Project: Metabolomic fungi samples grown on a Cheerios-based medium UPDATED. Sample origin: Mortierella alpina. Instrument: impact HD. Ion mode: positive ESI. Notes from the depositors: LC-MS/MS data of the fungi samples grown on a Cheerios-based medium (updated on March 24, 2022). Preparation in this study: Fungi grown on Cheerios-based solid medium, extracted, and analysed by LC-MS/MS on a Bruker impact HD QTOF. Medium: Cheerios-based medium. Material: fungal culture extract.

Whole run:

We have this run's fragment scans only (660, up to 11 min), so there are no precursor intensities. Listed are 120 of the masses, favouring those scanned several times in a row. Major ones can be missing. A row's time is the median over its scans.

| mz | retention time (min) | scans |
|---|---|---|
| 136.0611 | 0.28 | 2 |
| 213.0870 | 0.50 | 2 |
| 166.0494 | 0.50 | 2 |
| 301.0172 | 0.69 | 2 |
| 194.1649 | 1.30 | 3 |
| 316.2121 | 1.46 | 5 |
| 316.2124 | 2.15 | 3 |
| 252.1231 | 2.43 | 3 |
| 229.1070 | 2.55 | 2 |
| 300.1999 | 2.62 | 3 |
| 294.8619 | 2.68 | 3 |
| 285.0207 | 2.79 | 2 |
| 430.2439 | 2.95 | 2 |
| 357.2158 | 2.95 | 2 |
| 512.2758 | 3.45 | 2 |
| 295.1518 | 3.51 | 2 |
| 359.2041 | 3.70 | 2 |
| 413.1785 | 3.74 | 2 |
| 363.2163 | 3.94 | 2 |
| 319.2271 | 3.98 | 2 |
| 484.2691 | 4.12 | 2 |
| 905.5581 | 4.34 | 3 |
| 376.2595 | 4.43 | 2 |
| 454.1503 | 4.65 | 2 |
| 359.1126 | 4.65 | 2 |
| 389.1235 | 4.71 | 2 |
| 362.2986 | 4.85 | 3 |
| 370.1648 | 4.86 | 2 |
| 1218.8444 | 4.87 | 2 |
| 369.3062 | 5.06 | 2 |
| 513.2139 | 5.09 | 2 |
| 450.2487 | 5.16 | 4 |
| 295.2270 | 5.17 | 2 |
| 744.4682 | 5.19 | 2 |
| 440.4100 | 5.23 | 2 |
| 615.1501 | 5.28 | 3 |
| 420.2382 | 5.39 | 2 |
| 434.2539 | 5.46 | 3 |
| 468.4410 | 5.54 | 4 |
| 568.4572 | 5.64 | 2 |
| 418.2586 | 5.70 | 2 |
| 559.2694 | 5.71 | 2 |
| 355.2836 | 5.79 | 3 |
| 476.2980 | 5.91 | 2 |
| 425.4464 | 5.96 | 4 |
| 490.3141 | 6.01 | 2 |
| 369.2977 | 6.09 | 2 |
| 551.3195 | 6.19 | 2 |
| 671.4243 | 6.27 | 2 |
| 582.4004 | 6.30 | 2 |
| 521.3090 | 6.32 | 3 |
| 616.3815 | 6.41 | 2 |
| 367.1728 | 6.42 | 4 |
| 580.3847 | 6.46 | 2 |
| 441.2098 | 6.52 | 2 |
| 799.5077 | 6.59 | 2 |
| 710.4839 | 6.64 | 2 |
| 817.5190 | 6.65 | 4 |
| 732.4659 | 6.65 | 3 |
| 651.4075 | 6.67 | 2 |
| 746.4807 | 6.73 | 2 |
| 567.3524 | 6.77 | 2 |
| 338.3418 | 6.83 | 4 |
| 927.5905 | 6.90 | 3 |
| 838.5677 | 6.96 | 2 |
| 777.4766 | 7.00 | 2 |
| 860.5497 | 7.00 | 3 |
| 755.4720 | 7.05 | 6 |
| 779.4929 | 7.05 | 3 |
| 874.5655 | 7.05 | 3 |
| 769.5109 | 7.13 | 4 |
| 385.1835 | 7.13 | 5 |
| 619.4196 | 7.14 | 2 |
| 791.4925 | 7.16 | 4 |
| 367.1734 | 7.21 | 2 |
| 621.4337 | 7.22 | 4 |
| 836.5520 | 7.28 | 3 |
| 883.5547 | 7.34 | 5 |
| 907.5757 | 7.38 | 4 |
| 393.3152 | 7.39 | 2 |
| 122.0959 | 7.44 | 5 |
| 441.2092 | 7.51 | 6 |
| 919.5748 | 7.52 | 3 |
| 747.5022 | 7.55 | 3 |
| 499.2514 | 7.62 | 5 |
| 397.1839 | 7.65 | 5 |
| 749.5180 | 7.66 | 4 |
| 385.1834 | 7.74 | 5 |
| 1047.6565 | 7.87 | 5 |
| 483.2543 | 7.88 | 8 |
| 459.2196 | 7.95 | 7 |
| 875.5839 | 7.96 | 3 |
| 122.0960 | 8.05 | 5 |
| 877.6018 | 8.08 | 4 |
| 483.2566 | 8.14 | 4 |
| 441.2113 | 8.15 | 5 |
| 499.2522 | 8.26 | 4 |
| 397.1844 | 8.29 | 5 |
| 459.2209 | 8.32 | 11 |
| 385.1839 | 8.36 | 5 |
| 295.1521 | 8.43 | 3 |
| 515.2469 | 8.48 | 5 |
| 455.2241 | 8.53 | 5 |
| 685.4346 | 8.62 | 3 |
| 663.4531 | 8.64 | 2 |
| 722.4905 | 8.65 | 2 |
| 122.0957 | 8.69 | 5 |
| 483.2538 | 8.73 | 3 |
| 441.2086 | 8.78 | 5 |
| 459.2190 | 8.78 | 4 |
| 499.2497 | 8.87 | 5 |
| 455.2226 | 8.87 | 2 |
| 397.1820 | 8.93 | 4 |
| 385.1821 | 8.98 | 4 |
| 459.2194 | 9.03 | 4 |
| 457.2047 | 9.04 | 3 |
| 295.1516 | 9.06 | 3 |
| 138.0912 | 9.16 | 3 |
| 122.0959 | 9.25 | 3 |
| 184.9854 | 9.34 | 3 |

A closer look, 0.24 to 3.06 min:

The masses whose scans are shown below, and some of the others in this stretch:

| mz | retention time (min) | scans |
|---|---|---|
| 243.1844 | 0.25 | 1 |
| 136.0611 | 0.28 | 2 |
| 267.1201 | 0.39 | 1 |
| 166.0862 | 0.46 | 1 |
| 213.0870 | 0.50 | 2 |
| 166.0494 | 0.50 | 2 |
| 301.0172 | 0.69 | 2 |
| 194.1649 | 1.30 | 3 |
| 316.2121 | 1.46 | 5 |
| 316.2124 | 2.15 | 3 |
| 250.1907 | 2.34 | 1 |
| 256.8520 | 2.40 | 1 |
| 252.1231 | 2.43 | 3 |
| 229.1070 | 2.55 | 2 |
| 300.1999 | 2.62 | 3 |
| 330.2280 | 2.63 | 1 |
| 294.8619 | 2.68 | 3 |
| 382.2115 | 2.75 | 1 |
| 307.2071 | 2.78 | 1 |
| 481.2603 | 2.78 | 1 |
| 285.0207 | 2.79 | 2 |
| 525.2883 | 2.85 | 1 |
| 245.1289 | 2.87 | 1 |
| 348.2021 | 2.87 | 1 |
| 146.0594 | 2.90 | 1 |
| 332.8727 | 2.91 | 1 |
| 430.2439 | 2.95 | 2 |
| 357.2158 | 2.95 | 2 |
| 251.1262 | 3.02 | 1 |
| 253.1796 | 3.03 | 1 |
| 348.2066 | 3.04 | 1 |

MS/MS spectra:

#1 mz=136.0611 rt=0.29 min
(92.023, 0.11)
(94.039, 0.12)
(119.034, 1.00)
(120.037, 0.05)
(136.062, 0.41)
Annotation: Ion formula C5H6N5+; adduct and structure open. Class: Imidazopyrimidines.
Annotated peaks:
  136.062 C5H6N5+ (precursor)
  119.034 C5H3N4+ (loss of NH3)
  94.039 C4H4N3+ (loss of CH2N2)

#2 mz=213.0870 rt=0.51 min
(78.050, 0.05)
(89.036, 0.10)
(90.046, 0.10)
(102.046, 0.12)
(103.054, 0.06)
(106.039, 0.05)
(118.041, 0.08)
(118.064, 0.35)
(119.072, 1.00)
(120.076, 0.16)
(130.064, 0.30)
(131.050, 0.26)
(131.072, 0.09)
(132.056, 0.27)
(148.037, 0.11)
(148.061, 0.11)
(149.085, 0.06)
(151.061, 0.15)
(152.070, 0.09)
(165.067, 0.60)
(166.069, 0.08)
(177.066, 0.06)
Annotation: [M+H]+ of C9H12N2O4, probably NC(CO)C(O)c1ccc([N+](=O)[O-])cc1.

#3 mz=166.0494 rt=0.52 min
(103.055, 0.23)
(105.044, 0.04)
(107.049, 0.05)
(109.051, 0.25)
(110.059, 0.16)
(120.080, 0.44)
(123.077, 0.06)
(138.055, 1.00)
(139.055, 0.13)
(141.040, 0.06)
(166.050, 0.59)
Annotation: Ion formula C8H8NO3+; adduct and structure open.
Annotated peaks:
  166.050 C8H8NO3+ (precursor)
  138.055 C7H8NO2+ (loss of CO)
  110.059 C6H8NO+ (loss of C2O2)
  109.051 C6H7NO+•
  107.049 C7H7O+ (loss of CHNO2)
Ranked candidates for C8H7NO3 [M+H]+:
  2-(1-methyl-6-oxo-3-pyridinyl)-2-oxoacetaldehyde, Cn1cc(C(=O)C=O)ccc1=O, p=0.21
  5-Pyridoxolactone, Cc1ncc2c(c1O)COC2=O, p=0.04
  something else, p=0.75

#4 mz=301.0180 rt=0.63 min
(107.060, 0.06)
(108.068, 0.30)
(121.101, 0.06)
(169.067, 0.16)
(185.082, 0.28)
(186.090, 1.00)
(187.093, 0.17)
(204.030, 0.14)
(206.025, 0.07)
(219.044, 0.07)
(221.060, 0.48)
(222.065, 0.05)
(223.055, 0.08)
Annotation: Mass differences fit SO3 to 221.060. Formula: undetermined. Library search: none.

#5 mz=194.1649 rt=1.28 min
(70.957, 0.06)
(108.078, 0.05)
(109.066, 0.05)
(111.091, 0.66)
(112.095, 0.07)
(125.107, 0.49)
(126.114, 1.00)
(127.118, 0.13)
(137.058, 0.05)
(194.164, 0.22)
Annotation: Ion formula C11H20N3+; adduct and structure open.
Annotated peaks:
  194.164 C11H20N3+ (precursor)
  125.107 C7H13N2+ (loss of C4H7N)
  111.091 C6H11N2+ (loss of C5H9N)

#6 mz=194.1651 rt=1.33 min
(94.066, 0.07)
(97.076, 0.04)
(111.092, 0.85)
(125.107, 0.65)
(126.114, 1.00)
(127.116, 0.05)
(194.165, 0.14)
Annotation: Ion formula C11H20N3+; adduct and structure open.
Annotated peaks:
  194.165 C11H20N3+ (precursor)
  125.107 C7H13N2+ (loss of C4H7N)
  111.092 C6H11N2+ (loss of C5H9N)
  97.076 C5H9N2+ (loss of C6H11N)

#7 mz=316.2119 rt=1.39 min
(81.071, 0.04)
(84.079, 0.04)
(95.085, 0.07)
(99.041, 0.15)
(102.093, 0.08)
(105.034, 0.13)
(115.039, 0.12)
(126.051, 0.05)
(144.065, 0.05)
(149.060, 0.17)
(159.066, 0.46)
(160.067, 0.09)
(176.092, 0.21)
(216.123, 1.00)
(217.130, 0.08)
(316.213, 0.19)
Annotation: C16H30NO5+; most likely C16H29NO5 as [M+H]+. No structure assigned.

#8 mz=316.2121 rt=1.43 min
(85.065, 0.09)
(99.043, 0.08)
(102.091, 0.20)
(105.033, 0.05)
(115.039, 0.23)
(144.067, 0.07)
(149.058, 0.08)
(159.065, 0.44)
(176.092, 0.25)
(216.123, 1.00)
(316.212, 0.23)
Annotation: Tentatively COC(=O)CCC(=O)OCCN1C(C)(C)CC(O)CC1(C)C (C16H29NO5, [M+H]+).
Annotated peaks:
  316.212 C16H30NO5+ (precursor)
  216.123 C10H18NO4+ (loss of C6H12O)
  176.092 C7H14NO4+ (loss of C9H16O)
  159.065 C7H11O4+ (loss of C9H19NO)
  115.039 C5H7O3+
  105.033 C7H5O+
  102.091 C5H12NO+
  99.043 C5H7O2+
  85.065 C5H9O+
Ranked candidates for C16H29NO5 [M+H]+:
  COC(=O)CCC(=O)OCCN1C(C)(C)CC(O)CC1(C)C, p=0.51
  C=C(CC(=O)OC)OOCCN1C(C)(C)CC(O)CC1(C)C, p=0.06
  COC(=O)CCC(=O)OCCN1C(C)(C)CCC(O)C1(C)C, p=0.03
  something else, p=0.40

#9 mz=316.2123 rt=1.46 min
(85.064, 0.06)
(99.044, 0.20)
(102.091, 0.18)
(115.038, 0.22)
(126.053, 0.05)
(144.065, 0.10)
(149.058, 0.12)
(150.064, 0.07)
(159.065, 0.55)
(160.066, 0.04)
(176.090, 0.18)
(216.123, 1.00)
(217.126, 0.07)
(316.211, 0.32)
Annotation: Tentatively COC(=O)CCC(=O)OCCN1C(C)(C)CC(O)CC1(C)C (C16H29NO5, [M+H]+).
Annotated peaks:
  316.211 C16H30NO5+ (precursor)
  216.123 C10H18NO4+ (loss of C6H12O)
  176.090 C7H14NO4+ (loss of C9H16O)
  159.065 C7H11O4+ (loss of C9H19NO)
  144.065 C6H10NO3+ (loss of C10H20O2)
  115.038 C5H7O3+
  102.091 C5H12NO+
  99.044 C5H7O2+
  85.064 C5H9O+
Ranked candidates for C16H29NO5 [M+H]+:
  COC(=O)CCC(=O)OCCN1C(C)(C)CC(O)CC1(C)C, p=0.50
  C=C(CC(=O)OC)OOCCN1C(C)(C)CC(O)CC1(C)C, p=0.06
  COC(=O)CCC(=O)OCCN1C(C)(C)CCC(O)C1(C)C, p=0.03
  something else, p=0.41

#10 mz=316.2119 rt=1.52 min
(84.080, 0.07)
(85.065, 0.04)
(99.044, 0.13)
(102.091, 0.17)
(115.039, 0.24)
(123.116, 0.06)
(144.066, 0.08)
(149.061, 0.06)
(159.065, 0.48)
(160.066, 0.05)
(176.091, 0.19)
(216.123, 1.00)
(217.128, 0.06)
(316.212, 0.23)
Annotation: Ion formula C16H30NO5+; adduct and structure open.
Annotated peaks:
  316.212 C16H30NO5+ (precursor)
  176.091 C7H14NO4+ (loss of C9H16O)
  159.065 C7H11O4+ (loss of C9H19NO)
  123.116 C9H15+ (loss of C7H15NO5)
  115.039 C5H7O3+
  102.091 C5H12NO+
  99.044 C5H7O2+
  85.065 C5H9O+
  84.080 C5H10N+

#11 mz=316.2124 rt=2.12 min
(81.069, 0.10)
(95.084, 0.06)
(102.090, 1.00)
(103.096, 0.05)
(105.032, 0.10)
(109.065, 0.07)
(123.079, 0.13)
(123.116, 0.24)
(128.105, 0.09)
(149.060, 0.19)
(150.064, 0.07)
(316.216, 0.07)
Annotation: C16H30NO5+; most likely C16H29NO5 as [M+H]+. No structure assigned. Class: Fatty Acyls.
Annotated peaks:
  149.060 C9H9O2+
  123.116 C9H15+ (loss of C7H15NO5)
  123.079 C8H11O+ (loss of C8H19NO4)
  109.065 C7H9O+
  102.090 C5H12NO+
  95.084 C7H11+
  81.069 C6H9+
Ranked candidates for C16H29NO5 [M+H]+:
  COC(=O)CCC(=O)OCCN1C(C)(C)CC(O)CC1(C)C, p=0.21
  COC(=O)CCC(=O)OC1CC(C)(C)N(CCO)C(C)(C)C1 (in silico), p=0.06
  something else, p=0.73

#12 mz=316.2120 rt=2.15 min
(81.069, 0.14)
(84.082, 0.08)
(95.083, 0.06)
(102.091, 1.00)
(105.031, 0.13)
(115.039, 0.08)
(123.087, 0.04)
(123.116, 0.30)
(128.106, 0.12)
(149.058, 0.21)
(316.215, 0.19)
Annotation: C16H30NO5+; most likely C16H29NO5 as [M+H]+. No structure assigned.
Annotated peaks:
  128.106 C7H14NO+ (loss of C9H16O4)
  123.116 C9H15+ (loss of C7H15NO5)
  115.039 C5H7O3+
  102.091 C5H12NO+
  81.069 C6H9+
Ranked candidates for C16H29NO5 [M+H]+:
  COC(=O)CCC(=O)OCCN1C(C)(C)CC(O)CC1(C)C, p=0.21
  COC(=O)CCC(=O)OC1CC(C)(C)N(CCO)C(C)(C)C1 (in silico), p=0.06
  something else, p=0.73

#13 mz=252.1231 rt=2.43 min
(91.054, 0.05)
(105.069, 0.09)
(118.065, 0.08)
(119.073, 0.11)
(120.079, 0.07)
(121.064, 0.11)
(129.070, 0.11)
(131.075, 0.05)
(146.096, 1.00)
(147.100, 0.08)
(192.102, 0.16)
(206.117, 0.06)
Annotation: C13H18NO4+; most likely C13H17NO4 as [M+H]+. No structure assigned.
Annotated peaks:
  206.117 C12H16NO2+ (loss of CH2O2)
  192.102 C11H14NO2+ (loss of C2H4O2)
  146.096 C10H12N+ (loss of C3H6O4)
  129.070 C10H9+ (loss of C3H9NO4)
  121.064 C8H9O+ (loss of C5H9NO3)
  119.073 C8H9N+•
  118.065 C8H8N+ (loss of C5H10O4)
  105.069 C8H9+ (loss of C5H9NO4)
  91.054 C7H7+ (loss of C6H11NO4)
Ranked candidates for C13H17NO4 [M+H]+:
  1-methyl hydrogen 3-phenyl-2(s),2'(s)-iminodipropionate, COC(=O)C(Cc1ccccc1)NC(C)C(=O)O, p=0.24
  something else, p=0.76

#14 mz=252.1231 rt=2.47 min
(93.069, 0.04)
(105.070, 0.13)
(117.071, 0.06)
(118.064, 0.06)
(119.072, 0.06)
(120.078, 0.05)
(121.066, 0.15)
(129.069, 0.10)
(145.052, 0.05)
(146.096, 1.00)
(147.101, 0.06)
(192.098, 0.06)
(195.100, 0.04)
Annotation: C13H18NO4+; most likely C13H17NO4 as [M+H]+. No structure assigned. Class: Carboxylic acids and derivatives.
Annotated peaks:
  195.100 C11H15O3+ (loss of C2H3NO)
  146.096 C10H12N+ (loss of C3H6O4)
  129.069 C10H9+ (loss of C3H9NO4)
  105.070 C8H9+ (loss of C5H9NO4)
  93.069 C7H9+ (loss of C6H9NO4)
Ranked candidates for C13H17NO4 [M+H]+:
  1-methyl hydrogen 3-phenyl-2(s),2'(s)-iminodipropionate, COC(=O)C(Cc1ccccc1)NC(C)C(=O)O, p=0.24
  something else, p=0.76

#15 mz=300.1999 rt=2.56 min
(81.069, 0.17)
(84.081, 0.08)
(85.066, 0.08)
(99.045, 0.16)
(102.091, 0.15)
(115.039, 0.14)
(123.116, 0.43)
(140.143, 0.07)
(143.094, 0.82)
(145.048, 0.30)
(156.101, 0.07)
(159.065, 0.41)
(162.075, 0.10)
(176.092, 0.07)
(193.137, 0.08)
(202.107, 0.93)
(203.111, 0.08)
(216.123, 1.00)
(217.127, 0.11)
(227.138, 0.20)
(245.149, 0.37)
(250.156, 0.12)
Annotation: By mass alone: 140.143 C9H18N+, 123.116 C9H15+, 102.091 C5H12NO+, 84.081 C5H10N+, 81.069 C6H9+. Formula: undetermined. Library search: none.

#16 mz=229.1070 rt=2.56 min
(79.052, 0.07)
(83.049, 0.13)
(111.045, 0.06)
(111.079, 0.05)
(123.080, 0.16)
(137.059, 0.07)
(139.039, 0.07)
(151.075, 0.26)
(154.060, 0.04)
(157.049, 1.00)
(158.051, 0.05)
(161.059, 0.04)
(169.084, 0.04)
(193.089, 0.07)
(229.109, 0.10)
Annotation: C11H17O5+; most likely C11H16O5 as [M+H]+. No structure assigned.
Annotated peaks:
  229.109 C11H17O5+ (precursor)
  161.059 C10H9O2+
  157.049 C7H9O4+ (loss of C4H8O)
  151.075 C9H11O2+ (loss of C2H6O3)
  139.039 C7H7O3+ (loss of C4H10O2)
  137.059 C8H9O2+ (loss of C3H8O3)
  123.080 C8H11O+ (loss of C3H6O4)
  111.079 C7H11O+ (loss of C4H6O4)
  111.045 C6H7O2+ (loss of C5H10O3)
  83.049 C5H7O+ (loss of C6H10O4)
Ranked candidates for C11H16O5 [M+H]+:
  CCC(C)(O)c1oc(=O)cc(OC)c1CO (in silico), p=0.15
  something else, p=0.85

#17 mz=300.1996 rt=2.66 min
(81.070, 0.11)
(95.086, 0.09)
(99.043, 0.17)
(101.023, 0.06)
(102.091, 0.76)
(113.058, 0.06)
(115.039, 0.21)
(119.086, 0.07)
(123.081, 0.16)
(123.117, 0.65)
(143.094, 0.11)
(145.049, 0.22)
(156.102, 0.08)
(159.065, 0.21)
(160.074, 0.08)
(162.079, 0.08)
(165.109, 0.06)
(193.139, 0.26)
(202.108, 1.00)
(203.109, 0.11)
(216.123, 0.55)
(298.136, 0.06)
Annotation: Likely magnesium adduct ion: MgC12H31NO4Na+.

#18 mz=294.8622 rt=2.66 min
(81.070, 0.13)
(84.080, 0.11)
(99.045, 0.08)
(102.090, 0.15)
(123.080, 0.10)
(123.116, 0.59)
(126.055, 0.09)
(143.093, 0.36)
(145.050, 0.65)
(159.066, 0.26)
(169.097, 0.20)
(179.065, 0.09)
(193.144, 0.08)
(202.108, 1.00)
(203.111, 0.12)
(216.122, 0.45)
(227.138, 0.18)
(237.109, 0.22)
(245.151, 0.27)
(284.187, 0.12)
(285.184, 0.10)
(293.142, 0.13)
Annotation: By mass alone: 84.080 C5H10N+, 81.070 C6H9+. Formula: undetermined. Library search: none.

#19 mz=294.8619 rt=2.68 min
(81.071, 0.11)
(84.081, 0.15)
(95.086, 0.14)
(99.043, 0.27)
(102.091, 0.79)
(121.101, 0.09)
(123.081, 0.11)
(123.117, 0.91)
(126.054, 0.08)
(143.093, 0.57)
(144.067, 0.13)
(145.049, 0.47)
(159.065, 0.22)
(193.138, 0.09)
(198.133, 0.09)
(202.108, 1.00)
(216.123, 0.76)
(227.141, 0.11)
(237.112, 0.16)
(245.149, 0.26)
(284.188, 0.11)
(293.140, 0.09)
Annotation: Formula: undetermined. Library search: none.

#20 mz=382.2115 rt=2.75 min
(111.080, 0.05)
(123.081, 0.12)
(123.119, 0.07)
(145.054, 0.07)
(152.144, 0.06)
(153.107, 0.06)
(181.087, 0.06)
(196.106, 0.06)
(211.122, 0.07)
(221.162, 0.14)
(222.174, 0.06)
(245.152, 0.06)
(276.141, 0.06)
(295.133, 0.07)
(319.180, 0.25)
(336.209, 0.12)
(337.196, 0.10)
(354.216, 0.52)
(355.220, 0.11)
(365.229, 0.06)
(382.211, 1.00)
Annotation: C22H28N3O3+; most likely C22H27N3O3 as [M+H]+. No structure assigned. A better scan would help confirm this.
Annotated peaks:
  382.211 C22H28N3O3+ (precursor)
  354.216 C21H28N3O2+ (loss of CO)
  319.180 C21H23N2O+ (loss of CH5NO2)
  295.133 C19H19O3+ (loss of C3H9N3)
  245.152 C14H19N3O+•
  211.122 C14H15N2+ (loss of C8H13NO3)
  123.081 C8H11O+
  111.080 C7H11O+

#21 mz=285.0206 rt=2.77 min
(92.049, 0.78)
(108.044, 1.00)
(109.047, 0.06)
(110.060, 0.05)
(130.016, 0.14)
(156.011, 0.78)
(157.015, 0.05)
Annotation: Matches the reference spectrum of Sulfachloropyridazine. Formula C10H9ClN4O2S, ion [M+H]+, structure Nc1ccc(S(=O)(=O)Nc2ccc(Cl)nn2)cc1.
Annotated peaks:
  156.011 C6H6NO2S+ (loss of C4H4ClN3)
  130.016 C4H5ClN3+ (loss of C6H5NO2S)
  110.060 C6H8NO+ (loss of C4H2ClN3OS)
  108.044 C6H6NO+ (loss of C4H4ClN3OS)
  92.049 C6H6N+ (loss of C4H4ClN3O2S)

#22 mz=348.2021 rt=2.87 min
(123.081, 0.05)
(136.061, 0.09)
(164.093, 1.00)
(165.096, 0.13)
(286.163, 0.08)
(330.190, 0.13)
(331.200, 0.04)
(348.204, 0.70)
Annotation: Mass differences fit H2O to 330.190. By mass alone: 164.093 C7H10N5+, 136.061 C5H6N5+. Formula: undetermined. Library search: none.

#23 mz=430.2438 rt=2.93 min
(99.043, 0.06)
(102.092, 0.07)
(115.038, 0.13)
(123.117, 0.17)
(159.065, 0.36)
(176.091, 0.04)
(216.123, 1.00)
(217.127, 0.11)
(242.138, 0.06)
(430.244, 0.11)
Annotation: [M+H]+ of C21H35NO8, probably COC(=O)CCC(=O)OCCN1C(C)(C)CC(OC(=O)CCC(=O)OC)CC1(C)C.
Annotated peaks:
  430.244 C21H36NO8+ (precursor)
  242.138 C12H20NO4+ (loss of C9H16O4)
  216.123 C10H18NO4+
  176.091 C7H14NO4+
  159.065 C7H11O4+
  123.117 C9H15+
  115.038 C5H7O3+
  102.092 C5H12NO+
  99.043 C5H7O2+
Ranked candidates for C21H35NO8 [M+H]+:
  COC(=O)CCC(=O)OCCN1C(C)(C)CC(OC(=O)CCC(=O)OC)CC1(C)C, p=0.78
  something else, p=0.22

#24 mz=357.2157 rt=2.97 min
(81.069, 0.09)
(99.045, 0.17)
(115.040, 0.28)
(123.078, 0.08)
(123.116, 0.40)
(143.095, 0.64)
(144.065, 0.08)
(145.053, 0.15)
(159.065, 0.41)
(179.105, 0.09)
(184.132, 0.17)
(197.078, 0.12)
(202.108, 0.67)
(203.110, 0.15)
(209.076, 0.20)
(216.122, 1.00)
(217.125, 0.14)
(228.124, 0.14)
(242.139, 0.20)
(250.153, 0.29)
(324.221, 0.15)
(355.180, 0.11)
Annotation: Likely magnesium adduct ion: MgC17H34N2O2Cl+.

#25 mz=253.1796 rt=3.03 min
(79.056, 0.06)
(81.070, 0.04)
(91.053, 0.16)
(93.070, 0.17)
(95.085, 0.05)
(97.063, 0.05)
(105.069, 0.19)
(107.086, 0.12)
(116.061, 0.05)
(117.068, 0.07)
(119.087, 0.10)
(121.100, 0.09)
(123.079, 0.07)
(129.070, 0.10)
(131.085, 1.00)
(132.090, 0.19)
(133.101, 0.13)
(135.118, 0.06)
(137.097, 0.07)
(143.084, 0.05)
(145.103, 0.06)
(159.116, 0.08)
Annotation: C15H25O3+; most likely C15H24O3 as [M+H]+. No structure assigned.
Annotated peaks:
  159.116 C12H15+
  133.101 C10H13+ (loss of C5H12O3)
  131.085 C10H11+
  129.070 C10H9+
  123.079 C8H11O+ (loss of C7H14O2)
  105.069 C8H9+ (loss of C7H16O3)
  95.085 C7H11+ (loss of C8H14O3)
  93.070 C7H9+ (loss of C8H16O3)
  91.053 C7H7+ (loss of C8H18O3)
  81.070 C6H9+ (loss of C9H16O3)

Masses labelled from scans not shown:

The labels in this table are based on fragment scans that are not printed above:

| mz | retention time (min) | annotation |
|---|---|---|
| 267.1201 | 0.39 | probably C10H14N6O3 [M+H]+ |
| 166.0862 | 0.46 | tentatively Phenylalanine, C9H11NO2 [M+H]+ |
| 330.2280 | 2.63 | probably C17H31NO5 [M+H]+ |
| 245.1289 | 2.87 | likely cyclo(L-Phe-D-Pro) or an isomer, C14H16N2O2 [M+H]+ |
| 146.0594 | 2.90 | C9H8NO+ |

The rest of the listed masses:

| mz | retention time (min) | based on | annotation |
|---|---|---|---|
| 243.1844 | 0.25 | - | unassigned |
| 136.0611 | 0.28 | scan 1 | C5H6N5+ |
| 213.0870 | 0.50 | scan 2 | likely NC(CO)C(O)c1ccc([N+](=O)[O-])cc1, C9H12N2O4 [M+H]+ |
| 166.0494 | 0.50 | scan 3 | C8H8NO3+ |
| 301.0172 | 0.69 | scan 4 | unassigned |
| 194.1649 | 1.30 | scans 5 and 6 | C11H20N3+ |
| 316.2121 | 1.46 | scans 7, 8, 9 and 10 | tentatively COC(=O)CCC(=O)OCCN1C(C)(C)CC(O)CC1(C)C, C16H29NO5 [M+H]+, usually a lab contaminant |
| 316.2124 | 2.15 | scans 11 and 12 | probably C16H29NO5 [M+H]+ |
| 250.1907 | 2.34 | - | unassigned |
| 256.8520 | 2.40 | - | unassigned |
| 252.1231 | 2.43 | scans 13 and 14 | probably C13H17NO4 [M+H]+ |
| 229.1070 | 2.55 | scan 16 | probably C11H16O5 [M+H]+ |
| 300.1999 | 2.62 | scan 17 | probably a magnesium adduct ion |
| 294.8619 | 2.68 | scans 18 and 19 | unassigned |
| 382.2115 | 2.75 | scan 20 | probably C22H27N3O3 [M+H]+ |
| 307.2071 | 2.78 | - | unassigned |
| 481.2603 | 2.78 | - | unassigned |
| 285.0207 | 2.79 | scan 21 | putatively Sulfachloropyridazine, C10H9ClN4O2S [M+H]+, often an added standard |
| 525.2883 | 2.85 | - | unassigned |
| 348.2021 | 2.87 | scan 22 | unassigned |
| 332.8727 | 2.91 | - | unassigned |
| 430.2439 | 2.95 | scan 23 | likely COC(=O)CCC(=O)OCCN1C(C)(C)CC(OC(=O)CCC(=O)OC)CC1(C)C, C21H35NO8 [M+H]+, usually a lab contaminant |
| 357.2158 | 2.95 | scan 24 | probably a magnesium adduct ion |
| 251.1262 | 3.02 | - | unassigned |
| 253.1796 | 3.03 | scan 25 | probably C15H24O3 [M+H]+ |
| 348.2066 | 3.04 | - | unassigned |